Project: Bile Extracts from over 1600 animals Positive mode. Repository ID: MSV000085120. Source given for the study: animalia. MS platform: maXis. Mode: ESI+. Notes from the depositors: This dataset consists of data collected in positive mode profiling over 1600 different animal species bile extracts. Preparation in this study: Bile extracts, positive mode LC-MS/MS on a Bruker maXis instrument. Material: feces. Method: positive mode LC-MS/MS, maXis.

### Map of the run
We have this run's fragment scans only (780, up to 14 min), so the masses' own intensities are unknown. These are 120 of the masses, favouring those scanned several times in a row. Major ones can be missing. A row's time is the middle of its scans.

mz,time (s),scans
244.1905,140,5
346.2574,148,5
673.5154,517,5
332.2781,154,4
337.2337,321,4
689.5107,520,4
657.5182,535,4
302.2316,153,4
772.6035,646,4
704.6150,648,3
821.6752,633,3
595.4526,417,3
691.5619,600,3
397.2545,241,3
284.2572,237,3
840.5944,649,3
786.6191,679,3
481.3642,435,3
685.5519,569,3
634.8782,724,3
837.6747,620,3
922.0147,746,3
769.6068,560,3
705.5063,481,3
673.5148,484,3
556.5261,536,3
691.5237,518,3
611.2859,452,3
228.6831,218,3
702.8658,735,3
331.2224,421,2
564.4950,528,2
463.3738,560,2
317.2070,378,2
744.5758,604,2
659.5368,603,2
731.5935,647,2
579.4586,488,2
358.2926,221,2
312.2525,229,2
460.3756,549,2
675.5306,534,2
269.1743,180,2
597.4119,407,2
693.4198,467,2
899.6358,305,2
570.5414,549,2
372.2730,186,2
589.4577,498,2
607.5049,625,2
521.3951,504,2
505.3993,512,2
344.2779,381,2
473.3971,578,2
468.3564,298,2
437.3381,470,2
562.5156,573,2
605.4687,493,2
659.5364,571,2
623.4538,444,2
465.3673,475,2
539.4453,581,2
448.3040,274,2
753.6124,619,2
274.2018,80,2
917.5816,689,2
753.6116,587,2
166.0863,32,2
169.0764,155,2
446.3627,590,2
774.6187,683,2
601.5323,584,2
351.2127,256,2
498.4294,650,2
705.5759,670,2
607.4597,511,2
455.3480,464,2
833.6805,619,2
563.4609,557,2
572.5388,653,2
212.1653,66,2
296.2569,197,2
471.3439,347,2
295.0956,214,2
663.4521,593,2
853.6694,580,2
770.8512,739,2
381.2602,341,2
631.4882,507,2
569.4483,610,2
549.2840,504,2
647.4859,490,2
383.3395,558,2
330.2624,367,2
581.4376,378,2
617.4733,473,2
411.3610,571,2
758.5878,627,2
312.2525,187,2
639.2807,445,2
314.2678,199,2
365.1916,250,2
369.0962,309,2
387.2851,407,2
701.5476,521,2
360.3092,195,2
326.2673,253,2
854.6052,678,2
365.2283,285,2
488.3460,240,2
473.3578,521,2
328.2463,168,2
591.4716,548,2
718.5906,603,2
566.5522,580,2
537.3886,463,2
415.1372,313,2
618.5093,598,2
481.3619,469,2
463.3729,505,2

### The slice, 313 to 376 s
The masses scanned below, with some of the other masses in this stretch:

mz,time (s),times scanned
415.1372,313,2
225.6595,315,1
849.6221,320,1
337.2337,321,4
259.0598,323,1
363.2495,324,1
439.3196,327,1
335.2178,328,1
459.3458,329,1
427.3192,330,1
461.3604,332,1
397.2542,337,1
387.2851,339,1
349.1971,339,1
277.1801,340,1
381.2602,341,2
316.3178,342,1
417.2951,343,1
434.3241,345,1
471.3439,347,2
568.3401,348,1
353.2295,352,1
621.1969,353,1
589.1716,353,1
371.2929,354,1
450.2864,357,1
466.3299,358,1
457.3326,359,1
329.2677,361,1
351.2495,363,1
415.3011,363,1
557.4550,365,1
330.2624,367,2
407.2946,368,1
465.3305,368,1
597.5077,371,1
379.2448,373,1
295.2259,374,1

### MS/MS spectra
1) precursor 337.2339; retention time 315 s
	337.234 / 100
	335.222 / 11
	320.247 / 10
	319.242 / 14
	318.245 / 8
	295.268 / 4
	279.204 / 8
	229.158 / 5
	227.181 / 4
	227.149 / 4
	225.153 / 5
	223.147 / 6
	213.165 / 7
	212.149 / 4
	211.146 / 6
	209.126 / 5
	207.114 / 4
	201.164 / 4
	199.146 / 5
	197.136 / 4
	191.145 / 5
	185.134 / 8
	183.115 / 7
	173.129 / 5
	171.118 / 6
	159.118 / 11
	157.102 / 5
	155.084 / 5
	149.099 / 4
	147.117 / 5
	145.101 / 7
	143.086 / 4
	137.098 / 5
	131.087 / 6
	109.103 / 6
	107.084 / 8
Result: Best ion formula, uncertain: C20H33O4+.

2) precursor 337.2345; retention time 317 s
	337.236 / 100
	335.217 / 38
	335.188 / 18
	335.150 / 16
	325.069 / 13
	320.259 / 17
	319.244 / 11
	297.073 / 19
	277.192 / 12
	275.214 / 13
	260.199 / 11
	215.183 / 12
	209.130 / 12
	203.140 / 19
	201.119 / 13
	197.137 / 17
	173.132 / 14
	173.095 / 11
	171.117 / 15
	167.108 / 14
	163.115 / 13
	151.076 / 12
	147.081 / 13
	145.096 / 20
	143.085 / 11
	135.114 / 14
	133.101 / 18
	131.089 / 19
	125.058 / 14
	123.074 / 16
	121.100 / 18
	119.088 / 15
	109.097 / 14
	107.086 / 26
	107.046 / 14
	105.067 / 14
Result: Best ion formula, uncertain: C20H33O4+.

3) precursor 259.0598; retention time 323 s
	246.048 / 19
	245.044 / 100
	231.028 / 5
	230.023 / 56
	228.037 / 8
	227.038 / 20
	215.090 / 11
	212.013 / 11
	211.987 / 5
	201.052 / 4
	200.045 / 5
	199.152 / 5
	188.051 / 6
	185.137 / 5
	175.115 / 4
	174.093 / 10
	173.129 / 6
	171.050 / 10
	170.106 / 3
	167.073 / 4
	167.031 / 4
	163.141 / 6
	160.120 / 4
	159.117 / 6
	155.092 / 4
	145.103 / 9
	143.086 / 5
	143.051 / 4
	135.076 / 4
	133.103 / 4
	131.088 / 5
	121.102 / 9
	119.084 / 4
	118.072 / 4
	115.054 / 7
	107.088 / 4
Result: Best ion formula, uncertain: C14H11O5+. Confidence 0.55.
Peak formulas, by exact mass: 115.054: C9H7+; 143.051: C10H7O+; 143.086: C11H11+; 201.052: C12H9O3+ (loss of C2H2O2); 245.044: C13H9O5+ (loss of CH2)

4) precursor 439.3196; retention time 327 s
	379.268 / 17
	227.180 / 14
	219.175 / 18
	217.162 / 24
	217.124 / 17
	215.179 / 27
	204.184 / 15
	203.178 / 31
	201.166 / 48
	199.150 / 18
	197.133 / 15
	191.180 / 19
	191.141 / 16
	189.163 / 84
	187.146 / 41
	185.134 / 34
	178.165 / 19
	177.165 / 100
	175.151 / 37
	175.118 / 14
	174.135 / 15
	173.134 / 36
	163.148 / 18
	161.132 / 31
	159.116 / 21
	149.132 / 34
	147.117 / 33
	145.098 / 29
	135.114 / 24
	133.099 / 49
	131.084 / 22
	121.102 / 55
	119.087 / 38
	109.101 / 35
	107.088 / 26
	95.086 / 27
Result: The ion is C29H43O3+. Confidence 1.00.
Peak formulas, by exact mass: 95.086: C7H11+; 109.101: C8H13+; 121.102: C9H13+; 133.099: C10H13+; 147.117: C11H15+; 149.132: C11H17+; 159.116: C12H15+; 161.132: C12H17+; 163.148: C12H19+; 173.134: C13H17+; 177.165: C13H21+; 185.134: C14H17+; 187.146: C14H19+; 189.163: C14H21+; 191.180: C14H23+; 197.133: C15H17+; 199.150: C15H19+; 201.166: C15H21+; 203.178: C15H23+; 215.179: C16H23+; 217.124: C14H17O2+; 219.175: C15H23O+; 227.180: C17H23+

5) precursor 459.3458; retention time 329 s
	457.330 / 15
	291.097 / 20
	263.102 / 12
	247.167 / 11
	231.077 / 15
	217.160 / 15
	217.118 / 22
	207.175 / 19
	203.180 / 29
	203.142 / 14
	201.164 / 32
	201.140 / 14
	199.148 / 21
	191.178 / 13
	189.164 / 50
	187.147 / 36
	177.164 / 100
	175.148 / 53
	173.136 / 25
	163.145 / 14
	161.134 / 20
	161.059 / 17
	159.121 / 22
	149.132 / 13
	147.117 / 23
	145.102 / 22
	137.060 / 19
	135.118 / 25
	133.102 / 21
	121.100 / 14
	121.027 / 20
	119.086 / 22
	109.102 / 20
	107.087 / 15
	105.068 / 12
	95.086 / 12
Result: Ion C29H47O4+, likely [M+H]+ of C29H46O4; structure open. Confidence 0.91. Likely class: Prenol lipids.
Peak formulas, by exact mass: 95.086: C7H11+; 105.068: C8H9+; 107.087: C8H11+; 109.102: C8H13+; 119.086: C9H11+; 121.027: C7H5O2+; 121.100: C9H13+; 133.102: C10H13+; 135.118: C10H15+; 137.060: C8H9O2+; 145.102: C11H13+; 147.117: C11H15+; 149.132: C11H17+; 161.059: C10H9O2+; 175.148: C13H19+; 177.164: C13H21+; 187.147: C14H19+; 189.164: C14H21+; 191.178: C14H23+; 199.148: C15H19+; 201.164: C15H21+; 203.142: C14H19O+; 203.180: C15H23+; 207.175: C14H23O+; 217.160: C15H21O+; 247.167: C16H23O2+

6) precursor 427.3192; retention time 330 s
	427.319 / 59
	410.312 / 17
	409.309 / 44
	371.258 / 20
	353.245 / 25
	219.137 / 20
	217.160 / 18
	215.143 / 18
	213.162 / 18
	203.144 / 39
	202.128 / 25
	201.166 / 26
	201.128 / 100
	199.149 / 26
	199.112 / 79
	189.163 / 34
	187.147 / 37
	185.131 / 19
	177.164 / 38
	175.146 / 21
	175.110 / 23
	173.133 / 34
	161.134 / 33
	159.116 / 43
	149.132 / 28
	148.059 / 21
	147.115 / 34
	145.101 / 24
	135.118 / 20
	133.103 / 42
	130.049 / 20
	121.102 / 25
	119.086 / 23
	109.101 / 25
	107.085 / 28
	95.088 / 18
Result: Best ion formula, uncertain: C28H43O3+. Confidence 0.89.
Peak formulas, by exact mass: 107.085: C8H11+; 109.101: C8H13+; 119.086: C9H11+; 121.102: C9H13+; 135.118: C10H15+; 145.101: C11H13+; 147.115: C11H15+; 149.132: C11H17+; 159.116: C12H15+; 161.134: C12H17+; 173.133: C13H17+; 175.146: C13H19+; 177.164: C13H21+; 185.131: C14H17+; 187.147: C14H19+; 189.163: C14H21+; 199.112: C14H15O+; 199.149: C15H19+; 201.128: C14H17O+; 201.166: C15H21+; 203.144: C14H19O+; 213.162: C16H21+; 215.143: C15H19O+; 217.160: C15H21O+; 219.137: C14H19O2+; 353.245: C24H33O2+ (loss of C4H10O); 371.258: C24H35O3+ (loss of C4H8); 409.309: C28H41O2+ (loss of H2O); 427.319: C28H43O3+ precursor

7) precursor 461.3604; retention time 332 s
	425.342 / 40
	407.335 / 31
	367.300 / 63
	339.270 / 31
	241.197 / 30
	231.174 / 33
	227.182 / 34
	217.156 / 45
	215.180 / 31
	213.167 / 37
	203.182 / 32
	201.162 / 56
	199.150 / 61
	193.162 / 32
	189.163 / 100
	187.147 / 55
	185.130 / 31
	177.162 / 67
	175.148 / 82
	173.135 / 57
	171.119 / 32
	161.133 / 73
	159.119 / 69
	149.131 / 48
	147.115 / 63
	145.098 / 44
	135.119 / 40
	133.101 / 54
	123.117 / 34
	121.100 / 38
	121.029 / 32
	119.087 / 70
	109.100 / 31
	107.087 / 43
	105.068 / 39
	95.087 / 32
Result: Ion C29H49O4+, likely [M+H]+ of C29H48O4; structure open. Confidence 0.76.
Peak formulas, by exact mass: 95.087: C7H11+; 105.068: C8H9+; 107.087: C8H11+; 109.100: C8H13+; 119.087: C9H11+; 121.029: C7H5O2+; 121.100: C9H13+; 123.117: C9H15+; 133.101: C10H13+; 147.115: C11H15+; 149.131: C11H17+; 161.133: C12H17+; 175.148: C13H19+; 177.162: C13H21+; 185.130: C14H17+; 187.147: C14H19+; 189.163: C14H21+; 199.150: C15H19+; 201.162: C15H21+; 215.180: C16H23+; 217.156: C15H21O+; 227.182: C17H23+; 231.174: C16H23O+; 241.197: C18H25+; 367.300: C26H39O+; 407.335: C29H43O+ (loss of 3 H2O); 425.342: C29H45O2+ (loss of 2 H2O)

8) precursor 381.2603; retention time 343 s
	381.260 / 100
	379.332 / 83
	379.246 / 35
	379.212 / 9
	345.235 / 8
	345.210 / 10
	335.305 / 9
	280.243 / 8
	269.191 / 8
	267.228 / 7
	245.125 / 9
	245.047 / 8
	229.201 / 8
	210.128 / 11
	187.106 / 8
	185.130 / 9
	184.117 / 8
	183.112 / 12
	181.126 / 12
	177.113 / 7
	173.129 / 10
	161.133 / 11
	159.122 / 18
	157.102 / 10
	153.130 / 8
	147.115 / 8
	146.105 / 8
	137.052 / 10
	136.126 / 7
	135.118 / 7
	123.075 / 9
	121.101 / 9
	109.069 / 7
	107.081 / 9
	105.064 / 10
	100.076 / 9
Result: Best ion formula, uncertain: C20H38NaO5+. Another ion of the same compound would help confirm this.

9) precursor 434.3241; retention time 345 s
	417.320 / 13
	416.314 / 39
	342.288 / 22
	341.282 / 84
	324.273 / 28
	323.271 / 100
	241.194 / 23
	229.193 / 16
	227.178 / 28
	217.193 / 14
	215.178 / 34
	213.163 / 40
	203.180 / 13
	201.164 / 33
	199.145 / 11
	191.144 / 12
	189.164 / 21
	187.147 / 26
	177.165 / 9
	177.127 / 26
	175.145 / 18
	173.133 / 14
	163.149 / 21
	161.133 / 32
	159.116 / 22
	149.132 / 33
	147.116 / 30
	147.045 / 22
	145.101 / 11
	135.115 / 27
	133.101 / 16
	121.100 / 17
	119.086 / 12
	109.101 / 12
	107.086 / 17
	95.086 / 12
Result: Tentative: Glycolithocholic acid (C26H43NO4, [M+H]+), CC(CCC(=O)NCC(=O)O)C1CCC2C3CCC4CC(O)CCC4(C)C3CCC12C, or a close isomer. (Steroids and steroid derivatives).
Peak formulas, by exact mass: 95.086: C7H11+; 107.086: C8H11+; 109.101: C8H13+; 119.086: C9H11+; 121.100: C9H13+; 133.101: C10H13+; 145.101: C11H13+; 147.116: C11H15+; 149.132: C11H17+; 159.116: C12H15+; 161.133: C12H17+; 163.149: C12H19+; 173.133: C13H17+; 187.147: C14H19+; 189.164: C14H21+; 201.164: C15H21+; 203.180: C15H23+; 213.163: C16H21+; 215.178: C16H23+; 227.178: C17H23+; 241.194: C18H25+; 323.271: C24H35+; 341.282: C24H37O+ (loss of C2H7NO3); 416.314: C26H42NO3+ (loss of H2O)

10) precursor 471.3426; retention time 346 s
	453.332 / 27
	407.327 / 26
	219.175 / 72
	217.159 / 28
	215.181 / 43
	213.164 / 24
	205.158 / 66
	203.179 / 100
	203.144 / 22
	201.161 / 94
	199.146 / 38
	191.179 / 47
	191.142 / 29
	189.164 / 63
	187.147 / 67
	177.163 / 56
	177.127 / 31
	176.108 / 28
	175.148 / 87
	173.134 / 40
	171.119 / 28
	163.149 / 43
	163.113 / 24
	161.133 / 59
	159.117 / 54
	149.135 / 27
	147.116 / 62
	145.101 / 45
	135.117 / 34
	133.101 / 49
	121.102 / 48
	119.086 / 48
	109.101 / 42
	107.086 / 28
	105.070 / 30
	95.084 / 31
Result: Ion C30H47O4+, likely [M+H]+ of C30H46O4; structure open. Confidence 0.92. Likely class: Prenol lipids.
Candidates for C30H46O4 [M+H]+, with the chance of each: C=C(C)C1CCC2(C(=O)O)CCC3(C)C(CCC4C5(C)CCC(=O)C(C)(C)C5C(O)CC43C)C12 (10%); Gypsogenin, CC1(C)CCC2(C(=O)O)CCC3(C)C(=CCC4C5(C)CCC(O)C(C)(C=O)C5CCC43C)C2C1 (5%); none of these (85%)
Peak formulas, by exact mass: 95.084: C7H11+; 105.070: C8H9+; 107.086: C8H11+; 109.101: C8H13+; 119.086: C9H11+; 121.102: C9H13+; 133.101: C10H13+; 135.117: C10H15+; 145.101: C11H13+; 147.116: C11H15+; 159.117: C12H15+; 161.133: C12H17+; 163.113: C11H15O+; 163.149: C12H19+; 175.148: C13H19+; 177.127: C12H17O+; 177.163: C13H21+; 187.147: C14H19+; 189.164: C14H21+; 191.142: C13H19O+; 191.179: C14H23+; 199.146: C15H19+; 201.161: C15H21+; 203.144: C14H19O+; 203.179: C15H23+; 205.158: C14H21O+; 213.164: C16H21+; 215.181: C16H23+; 217.159: C15H21O+; 219.175: C15H23O+; 407.327: C29H43O+ (loss of CH2O2 + H2O); 453.332: C30H45O3+ (loss of H2O)

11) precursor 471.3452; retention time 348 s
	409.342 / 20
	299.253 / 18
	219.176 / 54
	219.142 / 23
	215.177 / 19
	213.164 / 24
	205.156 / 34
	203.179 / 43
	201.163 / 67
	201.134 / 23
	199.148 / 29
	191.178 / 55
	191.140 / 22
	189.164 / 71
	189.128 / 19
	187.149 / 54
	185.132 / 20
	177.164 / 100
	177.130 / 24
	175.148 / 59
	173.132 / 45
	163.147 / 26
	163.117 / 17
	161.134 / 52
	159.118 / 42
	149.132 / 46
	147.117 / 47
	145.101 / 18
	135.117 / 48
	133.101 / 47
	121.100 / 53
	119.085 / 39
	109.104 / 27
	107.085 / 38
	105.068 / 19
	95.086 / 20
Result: Ion C30H47O4+, likely [M+H]+ of C30H46O4; structure open. Confidence 0.75. Likely class: Prenol lipids.
Candidates, with the chance of each: CC1(C)CCC2(C(=O)O)CCC3(C)C(=CCC4C5(C)CCC(=O)C(C)(CO)C5CCC43C)C2C1 as [M+H]+ (4%); C=C(C)C1CCC2(C(=O)O)CCC3(C)C(CCC4C5(C)CCC(=O)C(C)(C)C5C(O)CC43C)C12 as [M+H]+ (4%); Asiatic Acid, CC1CCC2(C(=O)O)CCC3(C)C(=CCC4C5(C)CC(O)C(O)C(C)(CO)C5CCC43C)C2C1C as [M+H-H2O]+ (3%); none of these (89%)
Peak formulas, by exact mass: 95.086: C7H11+; 105.068: C8H9+; 107.085: C8H11+; 119.085: C9H11+; 121.100: C9H13+; 133.101: C10H13+; 135.117: C10H15+; 145.101: C11H13+; 147.117: C11H15+; 149.132: C11H17+; 159.118: C12H15+; 161.134: C12H17+; 163.147: C12H19+; 173.132: C13H17+; 175.148: C13H19+; 177.164: C13H21+; 185.132: C14H17+; 187.149: C14H19+; 189.128: C13H17O+; 189.164: C14H21+; 191.178: C14H23+; 199.148: C15H19+; 201.163: C15H21+; 203.179: C15H23+; 205.156: C14H21O+; 213.164: C16H21+; 215.177: C16H23+; 219.176: C15H23O+; 409.342: C29H45O+ (loss of CH2O3)

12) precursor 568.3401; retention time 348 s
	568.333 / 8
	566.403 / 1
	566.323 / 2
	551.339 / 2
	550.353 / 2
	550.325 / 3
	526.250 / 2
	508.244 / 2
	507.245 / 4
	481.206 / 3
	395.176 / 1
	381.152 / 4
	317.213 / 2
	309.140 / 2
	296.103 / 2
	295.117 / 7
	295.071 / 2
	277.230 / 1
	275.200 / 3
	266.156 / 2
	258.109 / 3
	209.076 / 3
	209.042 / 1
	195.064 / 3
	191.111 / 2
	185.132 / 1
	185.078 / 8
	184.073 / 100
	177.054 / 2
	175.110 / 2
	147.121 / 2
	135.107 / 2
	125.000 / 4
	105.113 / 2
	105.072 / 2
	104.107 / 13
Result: Fragments are those of a lysophosphatidylcholine. Mass fits LPC 22:6, C30H50NO7P, as [M+H]+. The chain is known only by its carbons and double bonds.
Peak formulas, by exact mass: 104.107: C5H14NO+; 125.000: C2H6O4P+; 184.073: C5H15NO4P+; 568.333: C30H51NO7P+ precursor

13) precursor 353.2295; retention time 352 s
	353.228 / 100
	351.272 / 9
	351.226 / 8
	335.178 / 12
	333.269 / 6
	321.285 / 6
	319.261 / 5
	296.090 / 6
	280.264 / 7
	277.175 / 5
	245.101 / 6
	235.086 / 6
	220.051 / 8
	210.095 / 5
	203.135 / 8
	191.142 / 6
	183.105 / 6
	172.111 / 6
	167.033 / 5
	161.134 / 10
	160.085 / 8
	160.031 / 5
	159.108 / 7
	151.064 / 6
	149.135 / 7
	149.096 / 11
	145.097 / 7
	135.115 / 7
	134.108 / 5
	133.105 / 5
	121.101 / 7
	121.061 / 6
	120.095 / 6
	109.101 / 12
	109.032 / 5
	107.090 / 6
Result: Best ion formula, uncertain: C20H33O5+. This spectrum alone may not be enough to confirm it.

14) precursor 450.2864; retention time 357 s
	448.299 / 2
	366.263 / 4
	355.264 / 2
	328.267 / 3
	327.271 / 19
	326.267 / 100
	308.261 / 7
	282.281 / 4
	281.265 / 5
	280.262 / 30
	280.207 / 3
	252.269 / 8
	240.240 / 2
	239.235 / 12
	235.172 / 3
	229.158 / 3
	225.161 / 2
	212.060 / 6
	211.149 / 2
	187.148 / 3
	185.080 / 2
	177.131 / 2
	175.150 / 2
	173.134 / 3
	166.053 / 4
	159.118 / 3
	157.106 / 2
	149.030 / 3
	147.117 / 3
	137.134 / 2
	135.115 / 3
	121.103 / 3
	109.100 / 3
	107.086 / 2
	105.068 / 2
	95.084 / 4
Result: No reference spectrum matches. Formula candidates: C22H44NO6S+ 0.39.

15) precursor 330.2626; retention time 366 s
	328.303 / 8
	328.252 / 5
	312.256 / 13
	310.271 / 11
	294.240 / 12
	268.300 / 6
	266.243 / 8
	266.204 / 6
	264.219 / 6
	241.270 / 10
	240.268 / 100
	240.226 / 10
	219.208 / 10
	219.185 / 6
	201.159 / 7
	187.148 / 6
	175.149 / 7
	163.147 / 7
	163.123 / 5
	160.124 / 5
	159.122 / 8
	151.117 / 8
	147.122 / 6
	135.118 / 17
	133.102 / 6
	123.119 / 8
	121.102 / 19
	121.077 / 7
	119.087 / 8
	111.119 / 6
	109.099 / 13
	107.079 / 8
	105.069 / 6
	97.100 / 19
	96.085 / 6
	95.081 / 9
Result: The ion is C18H36NO4+. Confidence 0.98.
Peak formulas, by exact mass: 97.100: C7H13+; 105.069: C8H9+; 109.099: C8H13+; 119.087: C9H11+; 121.102: C9H13+; 133.102: C10H13+; 135.118: C10H15+; 163.147: C12H19+; 175.149: C13H19+; 240.268: C16H34N+ (loss of C2H2O4); 264.219: C13H30NO4+ (loss of C5H6); 294.240: C18H32NO2+ (loss of 2 H2O); 312.256: C18H34NO3+ (loss of H2O)

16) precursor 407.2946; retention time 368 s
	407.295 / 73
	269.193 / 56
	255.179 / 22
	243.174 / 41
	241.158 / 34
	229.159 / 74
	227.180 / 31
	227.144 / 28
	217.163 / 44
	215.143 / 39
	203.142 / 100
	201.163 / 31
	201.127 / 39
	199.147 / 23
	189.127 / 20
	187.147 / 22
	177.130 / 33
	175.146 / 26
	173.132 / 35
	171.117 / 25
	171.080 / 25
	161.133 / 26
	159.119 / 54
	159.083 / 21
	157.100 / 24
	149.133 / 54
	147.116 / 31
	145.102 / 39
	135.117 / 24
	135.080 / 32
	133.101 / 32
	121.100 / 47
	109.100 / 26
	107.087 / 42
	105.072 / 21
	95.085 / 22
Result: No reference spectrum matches. Formula: undetermined. Low-mass fragments fit 161.133 C12H17+, 149.133 C11H17+, 107.087 C8H11+.

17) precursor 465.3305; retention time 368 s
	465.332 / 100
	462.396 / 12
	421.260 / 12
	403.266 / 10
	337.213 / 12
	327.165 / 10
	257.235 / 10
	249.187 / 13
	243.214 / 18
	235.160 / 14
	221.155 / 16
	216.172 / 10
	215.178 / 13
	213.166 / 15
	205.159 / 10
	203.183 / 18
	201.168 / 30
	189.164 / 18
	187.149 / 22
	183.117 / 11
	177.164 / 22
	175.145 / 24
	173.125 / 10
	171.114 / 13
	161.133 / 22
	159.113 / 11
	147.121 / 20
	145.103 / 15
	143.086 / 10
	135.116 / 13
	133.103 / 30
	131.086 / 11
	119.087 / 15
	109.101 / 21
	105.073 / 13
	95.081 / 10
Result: The ion is C29H46NaO3+. Another ion of the same compound would help confirm this. Confidence 0.96.
Peak formulas, by exact mass: 109.101: C8H13+; 119.087: C9H11+; 131.086: C10H11+; 135.116: C10H15+; 143.086: C11H11+; 161.133: C12H17+; 177.164: C13H21+; 183.117: C14H15+; 187.149: C14H19+; 189.164: C14H21+; 205.159: C14H21O+; 213.166: C16H21+; 221.155: C14H21O2+; 249.187: C16H25O2+; 337.213: C21H30NaO2+; 465.332: C29H46NaO3+ precursor

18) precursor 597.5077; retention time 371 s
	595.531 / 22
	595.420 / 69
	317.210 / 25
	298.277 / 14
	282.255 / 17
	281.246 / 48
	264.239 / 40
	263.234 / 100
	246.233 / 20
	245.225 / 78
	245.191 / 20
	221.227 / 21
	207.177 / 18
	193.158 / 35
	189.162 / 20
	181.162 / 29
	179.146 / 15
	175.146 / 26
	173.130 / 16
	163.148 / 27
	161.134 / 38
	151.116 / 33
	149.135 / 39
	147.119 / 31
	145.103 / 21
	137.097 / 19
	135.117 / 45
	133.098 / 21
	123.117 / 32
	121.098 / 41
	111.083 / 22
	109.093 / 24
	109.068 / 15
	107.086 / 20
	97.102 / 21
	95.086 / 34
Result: The ion is C36H69O6+. Confidence 0.90.
Peak formulas, by exact mass: 95.086: C7H11+; 97.102: C7H13+; 107.086: C8H11+; 123.117: C9H15+; 135.117: C10H15+; 137.097: C9H13O+; 161.134: C12H17+; 163.148: C12H19+; 173.130: C13H17+; 189.162: C14H21+; 193.158: C13H21O+; 221.227: C16H29+; 245.191: C17H25O+; 245.225: C18H29+; 263.234: C18H31O+; 281.246: C18H33O2+; 317.210: C20H29O3+

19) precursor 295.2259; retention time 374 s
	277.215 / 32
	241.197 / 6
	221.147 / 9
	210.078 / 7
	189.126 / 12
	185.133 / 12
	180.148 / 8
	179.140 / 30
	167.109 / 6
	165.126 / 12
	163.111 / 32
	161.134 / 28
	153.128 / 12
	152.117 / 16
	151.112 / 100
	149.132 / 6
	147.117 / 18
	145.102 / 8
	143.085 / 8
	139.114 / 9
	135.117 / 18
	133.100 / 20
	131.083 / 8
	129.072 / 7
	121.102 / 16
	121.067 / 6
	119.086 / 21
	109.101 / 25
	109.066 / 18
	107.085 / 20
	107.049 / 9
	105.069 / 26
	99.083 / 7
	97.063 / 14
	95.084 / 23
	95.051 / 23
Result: The ion is C18H31O3+. Confidence 1.00.
Peak formulas, by exact mass: 95.084: C7H11+; 97.063: C6H9O+; 105.069: C8H9+; 107.049: C7H7O+; 107.085: C8H11+; 109.066: C7H9O+; 109.101: C8H13+; 119.086: C9H11+; 121.102: C9H13+; 133.100: C10H13+; 135.117: C10H15+; 143.085: C11H11+; 145.102: C11H13+; 147.117: C11H15+; 149.132: C11H17+; 151.112: C10H15O+; 153.128: C10H17O+; 161.134: C12H17+; 163.111: C11H15O+; 165.126: C11H17O+; 241.197: C18H25+ (loss of 3 H2O); 277.215: C18H29O2+ (loss of H2O)

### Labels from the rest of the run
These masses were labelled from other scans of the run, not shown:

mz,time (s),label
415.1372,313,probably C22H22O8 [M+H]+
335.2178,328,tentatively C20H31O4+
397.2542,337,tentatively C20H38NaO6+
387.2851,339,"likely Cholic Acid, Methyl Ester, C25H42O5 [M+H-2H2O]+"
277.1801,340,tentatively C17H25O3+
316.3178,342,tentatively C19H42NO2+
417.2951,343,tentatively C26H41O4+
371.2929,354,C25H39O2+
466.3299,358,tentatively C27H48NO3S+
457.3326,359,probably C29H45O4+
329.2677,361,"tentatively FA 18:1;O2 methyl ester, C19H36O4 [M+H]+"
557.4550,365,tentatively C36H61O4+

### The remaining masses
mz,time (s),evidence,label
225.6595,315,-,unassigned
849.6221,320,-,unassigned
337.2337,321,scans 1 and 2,tentatively C20H33O4+
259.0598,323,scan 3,tentatively C14H11O5+
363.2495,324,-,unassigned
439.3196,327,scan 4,C29H43O3+
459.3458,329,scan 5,probably C29H46O4 [M+H]+
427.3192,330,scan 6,tentatively C28H43O3+
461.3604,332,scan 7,probably C29H48O4 [M+H]+
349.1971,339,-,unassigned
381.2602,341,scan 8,tentatively C20H38NaO5+
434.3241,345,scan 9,"tentatively Glycolithocholic acid or an isomer, C26H43NO4 [M+H]+"
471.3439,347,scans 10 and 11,probably C30H46O4 [M+H]+
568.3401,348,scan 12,"LPC 22:6, C30H50NO7P [M+H]+"
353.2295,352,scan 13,tentatively C20H33O5+
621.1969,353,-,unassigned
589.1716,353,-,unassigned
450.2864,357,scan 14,unassigned
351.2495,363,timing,probably [M+Na]+ of the molecule that gives 329.2677 (tentatively FA 18:1;O2 methyl ester)
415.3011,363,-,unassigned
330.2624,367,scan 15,C18H36NO4+
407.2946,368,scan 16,unassigned
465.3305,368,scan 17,probably C29H46NaO3+
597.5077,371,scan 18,C36H69O6+
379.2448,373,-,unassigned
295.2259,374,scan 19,C18H31O3+

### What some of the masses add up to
- At 361 s, 2 masses probably come from one molecule, tentatively FA 18:1;O2 methyl ester (C19H36O4): 329.2677 [M+H]+ and 351.2495 [M+Na]+.